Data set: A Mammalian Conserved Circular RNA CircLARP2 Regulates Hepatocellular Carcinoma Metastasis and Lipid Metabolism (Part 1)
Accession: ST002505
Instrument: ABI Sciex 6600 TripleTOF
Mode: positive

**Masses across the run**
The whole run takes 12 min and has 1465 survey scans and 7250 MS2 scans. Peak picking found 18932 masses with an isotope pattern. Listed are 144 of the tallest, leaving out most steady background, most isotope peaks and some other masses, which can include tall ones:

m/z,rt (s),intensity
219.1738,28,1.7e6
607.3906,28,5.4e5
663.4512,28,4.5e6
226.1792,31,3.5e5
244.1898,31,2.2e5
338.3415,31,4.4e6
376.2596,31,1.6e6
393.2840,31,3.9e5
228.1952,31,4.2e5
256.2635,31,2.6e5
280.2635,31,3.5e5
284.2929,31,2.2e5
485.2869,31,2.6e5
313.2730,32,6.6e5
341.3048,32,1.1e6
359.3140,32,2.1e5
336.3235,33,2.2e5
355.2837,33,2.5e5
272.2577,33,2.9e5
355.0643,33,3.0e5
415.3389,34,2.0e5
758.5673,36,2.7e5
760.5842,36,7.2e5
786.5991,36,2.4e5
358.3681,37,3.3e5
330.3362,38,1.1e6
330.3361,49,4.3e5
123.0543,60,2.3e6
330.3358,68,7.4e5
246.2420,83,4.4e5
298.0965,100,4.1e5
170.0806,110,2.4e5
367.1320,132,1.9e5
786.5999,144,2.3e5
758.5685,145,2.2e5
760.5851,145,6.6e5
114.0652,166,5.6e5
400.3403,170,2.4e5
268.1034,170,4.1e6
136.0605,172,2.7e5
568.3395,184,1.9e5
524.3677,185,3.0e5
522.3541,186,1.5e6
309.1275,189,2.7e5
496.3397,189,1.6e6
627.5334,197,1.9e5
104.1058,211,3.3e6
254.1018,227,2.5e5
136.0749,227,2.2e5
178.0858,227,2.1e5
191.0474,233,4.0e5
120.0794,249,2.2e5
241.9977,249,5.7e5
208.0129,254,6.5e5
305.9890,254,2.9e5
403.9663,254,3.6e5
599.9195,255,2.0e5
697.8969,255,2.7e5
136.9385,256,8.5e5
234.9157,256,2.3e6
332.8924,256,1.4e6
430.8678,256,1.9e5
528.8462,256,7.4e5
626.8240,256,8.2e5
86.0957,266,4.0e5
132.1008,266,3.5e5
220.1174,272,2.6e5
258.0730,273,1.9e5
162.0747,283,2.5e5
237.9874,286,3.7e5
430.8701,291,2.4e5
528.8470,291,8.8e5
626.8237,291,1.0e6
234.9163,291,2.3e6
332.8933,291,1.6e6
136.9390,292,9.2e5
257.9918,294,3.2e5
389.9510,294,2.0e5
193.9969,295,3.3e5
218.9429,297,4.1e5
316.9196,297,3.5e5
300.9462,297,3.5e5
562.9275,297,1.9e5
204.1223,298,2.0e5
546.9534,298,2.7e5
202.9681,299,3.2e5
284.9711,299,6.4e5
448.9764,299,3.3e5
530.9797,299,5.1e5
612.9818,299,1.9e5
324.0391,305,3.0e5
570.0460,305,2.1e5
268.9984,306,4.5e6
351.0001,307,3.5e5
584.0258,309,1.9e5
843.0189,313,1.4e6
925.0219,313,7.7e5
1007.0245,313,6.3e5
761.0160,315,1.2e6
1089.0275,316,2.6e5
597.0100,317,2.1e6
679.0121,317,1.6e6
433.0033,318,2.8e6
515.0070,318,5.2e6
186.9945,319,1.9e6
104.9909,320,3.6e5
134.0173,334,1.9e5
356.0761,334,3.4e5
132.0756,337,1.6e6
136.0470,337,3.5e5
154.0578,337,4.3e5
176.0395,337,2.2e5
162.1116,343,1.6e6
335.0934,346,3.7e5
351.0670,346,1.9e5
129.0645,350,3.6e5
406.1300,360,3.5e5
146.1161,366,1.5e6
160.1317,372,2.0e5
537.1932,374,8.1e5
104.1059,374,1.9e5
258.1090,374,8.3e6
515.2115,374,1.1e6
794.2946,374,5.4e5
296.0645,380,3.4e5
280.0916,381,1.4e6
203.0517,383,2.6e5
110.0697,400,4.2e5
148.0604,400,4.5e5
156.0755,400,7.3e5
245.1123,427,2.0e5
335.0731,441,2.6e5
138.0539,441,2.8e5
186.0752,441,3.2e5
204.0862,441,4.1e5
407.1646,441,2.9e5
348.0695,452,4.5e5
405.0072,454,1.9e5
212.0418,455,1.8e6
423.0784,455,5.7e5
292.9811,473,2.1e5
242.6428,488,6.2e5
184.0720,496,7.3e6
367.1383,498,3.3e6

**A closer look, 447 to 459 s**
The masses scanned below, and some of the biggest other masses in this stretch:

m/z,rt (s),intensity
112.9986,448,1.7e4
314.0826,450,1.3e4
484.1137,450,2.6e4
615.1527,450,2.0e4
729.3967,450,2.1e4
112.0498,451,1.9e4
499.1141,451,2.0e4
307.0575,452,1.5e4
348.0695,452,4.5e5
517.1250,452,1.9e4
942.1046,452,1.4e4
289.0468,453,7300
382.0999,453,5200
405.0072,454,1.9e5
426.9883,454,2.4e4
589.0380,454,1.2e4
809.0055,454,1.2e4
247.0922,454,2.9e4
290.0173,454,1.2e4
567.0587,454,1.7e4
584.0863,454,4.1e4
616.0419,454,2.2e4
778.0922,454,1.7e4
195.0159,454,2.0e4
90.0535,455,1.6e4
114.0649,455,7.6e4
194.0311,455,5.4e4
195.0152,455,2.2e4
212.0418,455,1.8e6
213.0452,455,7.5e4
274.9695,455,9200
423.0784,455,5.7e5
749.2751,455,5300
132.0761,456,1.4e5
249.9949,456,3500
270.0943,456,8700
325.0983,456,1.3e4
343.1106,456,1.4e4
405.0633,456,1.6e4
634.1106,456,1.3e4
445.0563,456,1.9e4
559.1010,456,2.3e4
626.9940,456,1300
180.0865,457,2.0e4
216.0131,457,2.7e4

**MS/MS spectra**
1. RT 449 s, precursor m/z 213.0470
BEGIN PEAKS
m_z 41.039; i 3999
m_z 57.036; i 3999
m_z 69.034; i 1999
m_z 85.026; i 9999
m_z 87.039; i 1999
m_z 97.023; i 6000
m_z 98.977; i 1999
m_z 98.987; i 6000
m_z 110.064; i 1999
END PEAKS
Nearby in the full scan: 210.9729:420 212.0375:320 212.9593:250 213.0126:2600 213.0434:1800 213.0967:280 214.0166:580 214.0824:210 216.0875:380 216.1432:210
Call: Composition C6H10N2NaO5+; not identified further. This ion alone may not settle the call. Some main peaks are unassigned, so the spectrum may be mixed.

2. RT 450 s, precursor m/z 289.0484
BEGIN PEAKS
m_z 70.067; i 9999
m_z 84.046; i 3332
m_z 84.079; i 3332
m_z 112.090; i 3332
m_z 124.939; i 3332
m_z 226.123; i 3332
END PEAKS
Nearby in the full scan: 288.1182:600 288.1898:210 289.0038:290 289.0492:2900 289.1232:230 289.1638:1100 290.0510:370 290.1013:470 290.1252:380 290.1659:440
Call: Ion formula probably C10H13N2O6S+. This scan alone may not settle the call. Some main peaks are unassigned, so the spectrum may be mixed.

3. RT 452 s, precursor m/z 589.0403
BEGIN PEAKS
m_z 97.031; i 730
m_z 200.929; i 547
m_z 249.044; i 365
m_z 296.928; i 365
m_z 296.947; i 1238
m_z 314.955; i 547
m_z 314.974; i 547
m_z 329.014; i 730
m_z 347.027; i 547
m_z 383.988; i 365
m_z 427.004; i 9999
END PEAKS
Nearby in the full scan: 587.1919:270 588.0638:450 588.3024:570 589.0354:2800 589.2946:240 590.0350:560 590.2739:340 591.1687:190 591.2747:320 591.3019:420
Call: Tentatively Uridine diphosphate glucose, O=c1nc(O)ccn1C1OC(COP(=O)(O)OP(=O)(O)OC2OC(CO)C(O)C(O)C2O)C(O)C1O or a related isomer (C15H24N2O17P2, [M+Na]+). Likely class: Pyrimidine nucleotides.
Structure candidates for C15H24N2O17P2 [M+Na]+, most likely first:
Uridine diphosphate glucose, O=c1nc(O)ccn1C1OC(COP(=O)(O)OP(=O)(O)OC2OC(CO)C(O)C(O)C2O)C(O)C1O (0.31)
O=c1ccn(C2OC(COP(=O)(OC3OC(CO)C(O)C(O)C3O)OP(=O)(O)O)C(O)C2O)c(=O)[nH]1 (0.12)
O=c1ccn(C2OC(COP(=O)(O)OP(=O)(O)OC3OC(C(O)CO)C(O)C3O)C(O)C2O)c(=O)[nH]1 (0.07)
O=CC(O)C(O)C(O)C(CO)OP(=O)(OCC1OC(n2ccc(=O)[nH]c2=O)C(O)C1O)OP(=O)(O)O (0.04)
other (0.46)

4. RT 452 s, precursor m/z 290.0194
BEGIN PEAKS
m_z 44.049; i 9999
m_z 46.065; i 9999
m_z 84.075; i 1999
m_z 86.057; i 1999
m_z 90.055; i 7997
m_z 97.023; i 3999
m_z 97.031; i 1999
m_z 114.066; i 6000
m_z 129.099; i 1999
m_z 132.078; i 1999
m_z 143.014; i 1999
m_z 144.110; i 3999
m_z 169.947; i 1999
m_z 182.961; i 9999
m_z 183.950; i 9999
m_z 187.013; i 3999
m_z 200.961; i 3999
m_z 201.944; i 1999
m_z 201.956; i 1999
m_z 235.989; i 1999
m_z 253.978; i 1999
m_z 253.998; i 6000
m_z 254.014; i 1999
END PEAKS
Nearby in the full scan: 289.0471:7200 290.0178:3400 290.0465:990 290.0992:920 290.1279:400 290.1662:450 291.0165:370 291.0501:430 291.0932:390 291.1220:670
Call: Precursor loses 2 H2O to 253.998, 3 H2O to 235.989. Fragments with one fitting formula: 90.055 C3H8NO2+, 46.065 C2H8N+, 44.049 C2H6N+.

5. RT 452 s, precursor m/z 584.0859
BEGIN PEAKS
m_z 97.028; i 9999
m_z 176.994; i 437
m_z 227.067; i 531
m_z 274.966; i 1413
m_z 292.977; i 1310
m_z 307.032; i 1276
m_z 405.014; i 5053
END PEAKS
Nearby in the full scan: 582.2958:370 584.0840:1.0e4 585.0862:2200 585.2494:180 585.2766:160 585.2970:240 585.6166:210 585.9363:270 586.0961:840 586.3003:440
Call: Elutes with scan 3, and the two masses fit one molecule, C15H24N2O17P2, as [M+Na]+ there and [M+NH4]+ here. [M+NH4]+, C15H24N2O17P2, O=c1ccn(C2OC(COP(=O)(O)OP(=O)(O)OC3OC(CO)C(O)C(O)C3O)C(O)C2O)c(=O)[nH]1, Uridine diphosphate glucose [level 2] A positional isomer or stereoisomer could give the same spectrum.
Fragment ions:
176.994 C5H6O5P+
97.028 C5H5O2+

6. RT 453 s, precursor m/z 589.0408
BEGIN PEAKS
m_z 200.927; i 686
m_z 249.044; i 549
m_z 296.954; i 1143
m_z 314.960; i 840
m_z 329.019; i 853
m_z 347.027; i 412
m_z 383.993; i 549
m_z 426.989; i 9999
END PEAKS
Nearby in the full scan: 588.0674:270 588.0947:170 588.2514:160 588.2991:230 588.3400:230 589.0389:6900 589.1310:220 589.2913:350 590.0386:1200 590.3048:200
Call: Comes out with scan 5, and together they fit one molecule, C15H24N2O17P2, as [M+NH4]+ there and [M+Na]+ here. Tentative: Uridine diphosphate glucose (C15H24N2O17P2, [M+Na]+), P(=O)(O)(OC1OC(CO)C(O)C(O)C1O)OP(=O)(O)OCC1OC(n2ccc(=O)[nH]c2=O)C(O)C1O, or a close isomer. Compound class: Pyrimidine nucleotides.

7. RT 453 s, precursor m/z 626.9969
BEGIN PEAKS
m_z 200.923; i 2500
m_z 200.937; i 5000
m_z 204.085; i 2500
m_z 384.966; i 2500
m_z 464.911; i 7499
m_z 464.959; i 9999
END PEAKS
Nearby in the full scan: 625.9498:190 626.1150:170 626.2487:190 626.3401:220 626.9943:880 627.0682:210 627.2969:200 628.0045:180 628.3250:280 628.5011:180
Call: Composition C15H23KN2NaO17P2+; not identified further. This ion alone may not settle the call.
Fragment ions:
200.923 C2N2NaO4P2+

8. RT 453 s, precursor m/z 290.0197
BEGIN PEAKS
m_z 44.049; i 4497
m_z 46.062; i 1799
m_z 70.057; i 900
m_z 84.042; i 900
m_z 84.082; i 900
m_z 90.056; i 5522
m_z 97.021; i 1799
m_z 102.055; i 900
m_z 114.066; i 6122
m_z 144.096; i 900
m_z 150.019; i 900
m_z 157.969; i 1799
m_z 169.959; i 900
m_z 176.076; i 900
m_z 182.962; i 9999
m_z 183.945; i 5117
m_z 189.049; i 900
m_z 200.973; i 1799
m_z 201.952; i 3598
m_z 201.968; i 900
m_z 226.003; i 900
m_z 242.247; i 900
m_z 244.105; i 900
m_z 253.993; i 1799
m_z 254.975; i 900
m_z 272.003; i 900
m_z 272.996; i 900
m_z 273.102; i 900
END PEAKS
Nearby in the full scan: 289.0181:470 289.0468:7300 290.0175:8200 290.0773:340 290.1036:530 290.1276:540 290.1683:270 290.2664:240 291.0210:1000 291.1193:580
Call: Fragments with one fitting formula: 102.055 C4H8NO2+, 90.056 C3H8NO2+, 84.082 C5H10N+, 44.049 C2H6N+. Tentative formulas, best first: C5H13N3O7PS+ 0.20.

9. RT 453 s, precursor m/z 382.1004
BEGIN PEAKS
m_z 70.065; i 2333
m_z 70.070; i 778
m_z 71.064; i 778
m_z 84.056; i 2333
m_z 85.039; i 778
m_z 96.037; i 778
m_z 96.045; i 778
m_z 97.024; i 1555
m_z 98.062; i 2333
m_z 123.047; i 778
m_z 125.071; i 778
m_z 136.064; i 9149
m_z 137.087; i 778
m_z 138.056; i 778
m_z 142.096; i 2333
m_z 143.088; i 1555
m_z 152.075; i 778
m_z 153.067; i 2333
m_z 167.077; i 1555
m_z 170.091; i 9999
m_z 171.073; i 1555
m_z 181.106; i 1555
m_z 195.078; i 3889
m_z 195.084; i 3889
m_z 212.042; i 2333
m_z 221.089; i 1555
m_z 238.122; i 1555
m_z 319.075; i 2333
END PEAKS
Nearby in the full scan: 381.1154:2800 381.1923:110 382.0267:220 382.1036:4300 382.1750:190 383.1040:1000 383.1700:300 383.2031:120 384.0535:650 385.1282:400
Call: Fragments with one fitting formula: 96.045 C5H6NO+, 85.039 C3H5N2O+, 70.065 C4H8N+. Possible markers: 70.065 (proline immonium).

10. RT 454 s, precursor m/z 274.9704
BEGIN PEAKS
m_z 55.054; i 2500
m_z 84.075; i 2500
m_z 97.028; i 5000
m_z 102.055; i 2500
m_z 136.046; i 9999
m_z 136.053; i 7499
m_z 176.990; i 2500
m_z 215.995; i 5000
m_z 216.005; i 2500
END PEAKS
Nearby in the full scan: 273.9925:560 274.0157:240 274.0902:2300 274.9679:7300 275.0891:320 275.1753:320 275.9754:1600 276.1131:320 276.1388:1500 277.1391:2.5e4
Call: Fragments with one fitting formula: 55.054 C4H7+.

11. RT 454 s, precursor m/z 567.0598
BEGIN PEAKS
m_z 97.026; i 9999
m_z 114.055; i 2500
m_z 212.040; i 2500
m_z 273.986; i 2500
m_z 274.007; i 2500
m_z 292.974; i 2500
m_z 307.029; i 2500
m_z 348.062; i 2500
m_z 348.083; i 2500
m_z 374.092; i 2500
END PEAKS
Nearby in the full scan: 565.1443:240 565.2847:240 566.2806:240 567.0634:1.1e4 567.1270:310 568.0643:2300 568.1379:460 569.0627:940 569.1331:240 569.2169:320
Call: Comes out with scan 3, and together they fit one molecule, C15H24N2O17P2, as [M+Na]+ there and [M+H]+ here. The ion is then C15H25N2O17P2+.
Fragment ions:
374.092 C11H20NO13+
348.083 C13H19NO8P+
348.062 C9H20NO9P2+
273.986 C5H10NO8P2+
114.055 C5H8NO2+

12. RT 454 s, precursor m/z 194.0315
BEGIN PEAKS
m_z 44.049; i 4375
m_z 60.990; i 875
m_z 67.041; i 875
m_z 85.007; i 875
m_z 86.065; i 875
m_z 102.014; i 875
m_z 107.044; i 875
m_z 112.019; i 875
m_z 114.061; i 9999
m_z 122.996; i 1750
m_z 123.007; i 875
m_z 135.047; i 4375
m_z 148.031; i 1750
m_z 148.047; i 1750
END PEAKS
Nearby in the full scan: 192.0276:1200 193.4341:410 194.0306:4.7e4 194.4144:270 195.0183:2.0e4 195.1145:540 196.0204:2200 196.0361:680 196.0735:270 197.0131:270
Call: Composition C4H9N3O4P+; not identified further. This ion alone may not settle the call. Some main peaks are unassigned, so the spectrum may be mixed.

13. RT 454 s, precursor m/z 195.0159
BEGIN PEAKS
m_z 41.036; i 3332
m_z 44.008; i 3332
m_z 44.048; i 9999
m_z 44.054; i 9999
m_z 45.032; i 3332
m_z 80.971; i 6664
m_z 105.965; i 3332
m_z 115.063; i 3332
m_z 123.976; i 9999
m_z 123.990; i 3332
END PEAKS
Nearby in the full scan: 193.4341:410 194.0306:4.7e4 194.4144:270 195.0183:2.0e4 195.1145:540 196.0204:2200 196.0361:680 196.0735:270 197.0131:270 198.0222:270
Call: Composition C4H8N2O5P+; not identified further. This ion alone may not settle the call. Some main peaks are unassigned, so the spectrum may be mixed.

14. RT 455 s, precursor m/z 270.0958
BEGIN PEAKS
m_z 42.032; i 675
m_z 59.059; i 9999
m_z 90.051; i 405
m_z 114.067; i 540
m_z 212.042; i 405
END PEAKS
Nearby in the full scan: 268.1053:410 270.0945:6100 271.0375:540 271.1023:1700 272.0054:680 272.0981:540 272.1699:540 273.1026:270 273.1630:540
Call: Fragments with one fitting formula: 59.059 C2H7N2+, 42.032 C2H4N+.

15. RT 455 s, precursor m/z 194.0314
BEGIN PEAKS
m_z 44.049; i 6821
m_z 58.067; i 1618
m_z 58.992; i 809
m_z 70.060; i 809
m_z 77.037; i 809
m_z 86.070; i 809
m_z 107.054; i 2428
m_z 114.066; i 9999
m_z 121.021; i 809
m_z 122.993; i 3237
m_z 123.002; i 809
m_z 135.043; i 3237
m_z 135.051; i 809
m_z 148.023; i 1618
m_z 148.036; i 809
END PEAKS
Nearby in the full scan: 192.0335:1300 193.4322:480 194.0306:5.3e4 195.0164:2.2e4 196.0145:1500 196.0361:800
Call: Composition C4H9N3O4P+; not identified further.
Fragment ions:
114.066 C4H8N3O+
86.070 C3H8N3+
58.067 C3H8N+
44.049 C2H6N+

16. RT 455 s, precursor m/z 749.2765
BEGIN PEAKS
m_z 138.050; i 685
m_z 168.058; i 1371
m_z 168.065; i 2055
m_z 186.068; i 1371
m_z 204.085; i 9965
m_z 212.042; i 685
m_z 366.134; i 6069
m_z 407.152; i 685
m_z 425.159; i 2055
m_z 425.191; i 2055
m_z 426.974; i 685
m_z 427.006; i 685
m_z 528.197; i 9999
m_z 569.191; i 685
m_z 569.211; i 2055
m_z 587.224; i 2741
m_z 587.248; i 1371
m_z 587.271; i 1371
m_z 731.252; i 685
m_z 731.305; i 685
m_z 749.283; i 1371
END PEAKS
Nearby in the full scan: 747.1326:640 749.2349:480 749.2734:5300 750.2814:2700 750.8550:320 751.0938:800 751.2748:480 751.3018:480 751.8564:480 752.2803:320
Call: C28H49N2O21+; most likely C28H48N2O21 as [M+H]+. No structure assigned. Likely class: Organooxygen compounds.
Structure candidates for C28H48N2O21 [M+H]+, most likely first:
Glycan Man2a, CC(=O)NC1C(O)OC(CO)C(OC2OC(CO)C(OC3OC(COC4OC(CO)C(O)C(O)C4O)C(O)C(O)C3O)C(O)C2NC(C)=O)C1O (0.07)
CC(=O)NC1C(O)OC(CO)C(OC2OC(COC3OC(CO)C(O)C(O)C3NC(C)=O)C(O)C(OC3OC(CO)C(O)C(O)C3O)C2O)C1O (0.03)
other (0.90)
Fragment ions:
749.283 C28H49N2O21+ precursor
587.224 C22H39N2O16+
425.159 C12H29N2O14+
366.134 C21H20NO5+
204.085 C8H14NO5+
168.065 C8H10NO3+

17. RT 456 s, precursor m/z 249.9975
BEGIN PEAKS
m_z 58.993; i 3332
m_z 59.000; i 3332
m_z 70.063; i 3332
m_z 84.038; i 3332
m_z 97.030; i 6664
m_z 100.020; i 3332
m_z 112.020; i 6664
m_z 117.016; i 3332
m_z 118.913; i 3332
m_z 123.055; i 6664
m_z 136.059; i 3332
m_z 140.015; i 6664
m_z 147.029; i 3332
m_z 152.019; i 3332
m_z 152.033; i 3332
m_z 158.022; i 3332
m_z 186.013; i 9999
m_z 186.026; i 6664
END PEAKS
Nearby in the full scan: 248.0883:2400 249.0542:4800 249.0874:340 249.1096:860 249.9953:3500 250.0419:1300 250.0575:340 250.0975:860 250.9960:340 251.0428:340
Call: Ion formula probably C4H10KN3O5P+. This ion alone may not settle the call.

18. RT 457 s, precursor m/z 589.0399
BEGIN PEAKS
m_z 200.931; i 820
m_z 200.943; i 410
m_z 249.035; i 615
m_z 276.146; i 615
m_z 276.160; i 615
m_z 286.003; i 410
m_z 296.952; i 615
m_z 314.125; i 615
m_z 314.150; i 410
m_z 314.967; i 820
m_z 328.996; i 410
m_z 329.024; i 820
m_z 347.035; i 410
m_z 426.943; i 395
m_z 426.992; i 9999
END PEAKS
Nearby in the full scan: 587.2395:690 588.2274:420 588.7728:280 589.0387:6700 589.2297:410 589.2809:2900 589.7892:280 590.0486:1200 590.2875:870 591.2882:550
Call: Appears at about the same time as scan 5, and the two masses fit one molecule, C15H24N2O17P2, as [M+NH4]+ there and [M+Na]+ here. Tentatively Uridine diphosphate glucose, O=c1nc(O)ccn1C1OC(COP(=O)(O)OP(=O)(O)OC2OC(CO)C(O)C(O)C2O)C(O)C1O or a related isomer (C15H24N2O17P2, [M+Na]+). Likely class: Pyrimidine nucleotides.
Fragment ions:
200.943 C2H2O9P+

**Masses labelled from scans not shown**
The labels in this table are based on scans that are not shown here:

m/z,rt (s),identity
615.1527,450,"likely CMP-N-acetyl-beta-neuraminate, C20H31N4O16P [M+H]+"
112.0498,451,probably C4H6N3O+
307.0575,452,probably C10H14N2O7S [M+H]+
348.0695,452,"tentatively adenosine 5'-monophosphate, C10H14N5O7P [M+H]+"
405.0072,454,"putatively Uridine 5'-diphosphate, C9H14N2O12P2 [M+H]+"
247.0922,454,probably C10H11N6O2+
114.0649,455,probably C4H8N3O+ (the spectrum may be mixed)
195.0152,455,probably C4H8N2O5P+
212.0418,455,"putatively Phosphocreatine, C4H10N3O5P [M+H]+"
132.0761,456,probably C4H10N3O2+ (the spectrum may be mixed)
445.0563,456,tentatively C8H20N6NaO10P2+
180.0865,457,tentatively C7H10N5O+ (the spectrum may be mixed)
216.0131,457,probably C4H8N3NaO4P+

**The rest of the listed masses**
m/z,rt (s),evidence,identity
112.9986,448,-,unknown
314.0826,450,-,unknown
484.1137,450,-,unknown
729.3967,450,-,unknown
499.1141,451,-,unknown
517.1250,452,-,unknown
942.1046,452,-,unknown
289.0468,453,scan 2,tentatively C10H13N2O6S+ (the spectrum may be mixed)
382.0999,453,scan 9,unknown
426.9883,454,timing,probably [M+Na]+ of the molecule that gives 405.0072 (putatively Uridine 5'-diphosphate)
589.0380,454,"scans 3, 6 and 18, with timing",probably [M+Na]+ of the molecule that gives 584.0863 (putatively Uridine diphosphate glucose or an isomer)
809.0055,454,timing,probably [2M+H]+ of the molecule that gives 405.0072 (putatively Uridine 5'-diphosphate)
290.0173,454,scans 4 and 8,unknown
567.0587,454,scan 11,C15H25N2O17P2+
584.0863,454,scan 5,"putatively Uridine diphosphate glucose or an isomer, C15H24N2O17P2 [M+NH4]+"
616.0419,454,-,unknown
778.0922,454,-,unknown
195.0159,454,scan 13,probably C4H8N2O5P+ (the spectrum may be mixed)
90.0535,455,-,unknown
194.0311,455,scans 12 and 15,probably C4H9N3O4P+ (the spectrum may be mixed)
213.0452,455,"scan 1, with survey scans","probably an isotope peak of 212.0418, and not the ion that its scan alone suggests"
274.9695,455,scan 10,unknown
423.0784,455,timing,probably [2M+H]+ of the molecule that gives 212.0418 (putatively Phosphocreatine)
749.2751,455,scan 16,probably C28H48N2O21 [M+H]+
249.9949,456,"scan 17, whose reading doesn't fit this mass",unknown
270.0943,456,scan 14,unknown
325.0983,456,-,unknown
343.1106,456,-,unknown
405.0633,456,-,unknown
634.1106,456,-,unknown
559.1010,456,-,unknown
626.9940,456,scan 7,probably C15H23KN2NaO17P2+

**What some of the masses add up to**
- At 454 s, 3 masses probably come from one molecule, putatively Uridine 5'-diphosphate (C9H14N2O12P2): 405.0072 [M+H]+, 426.9883 [M+Na]+ and 809.0055 [2M+H]+.
- At 454 s, 2 masses probably come from one molecule, putatively Uridine diphosphate glucose or an isomer (C15H24N2O17P2): 584.0863 [M+NH4]+ and 589.0380 [M+Na]+.
- At 455 s, 2 masses probably come from one molecule, putatively Phosphocreatine (C4H10N3O5P): 212.0418 [M+H]+ and 423.0784 [2M+H]+.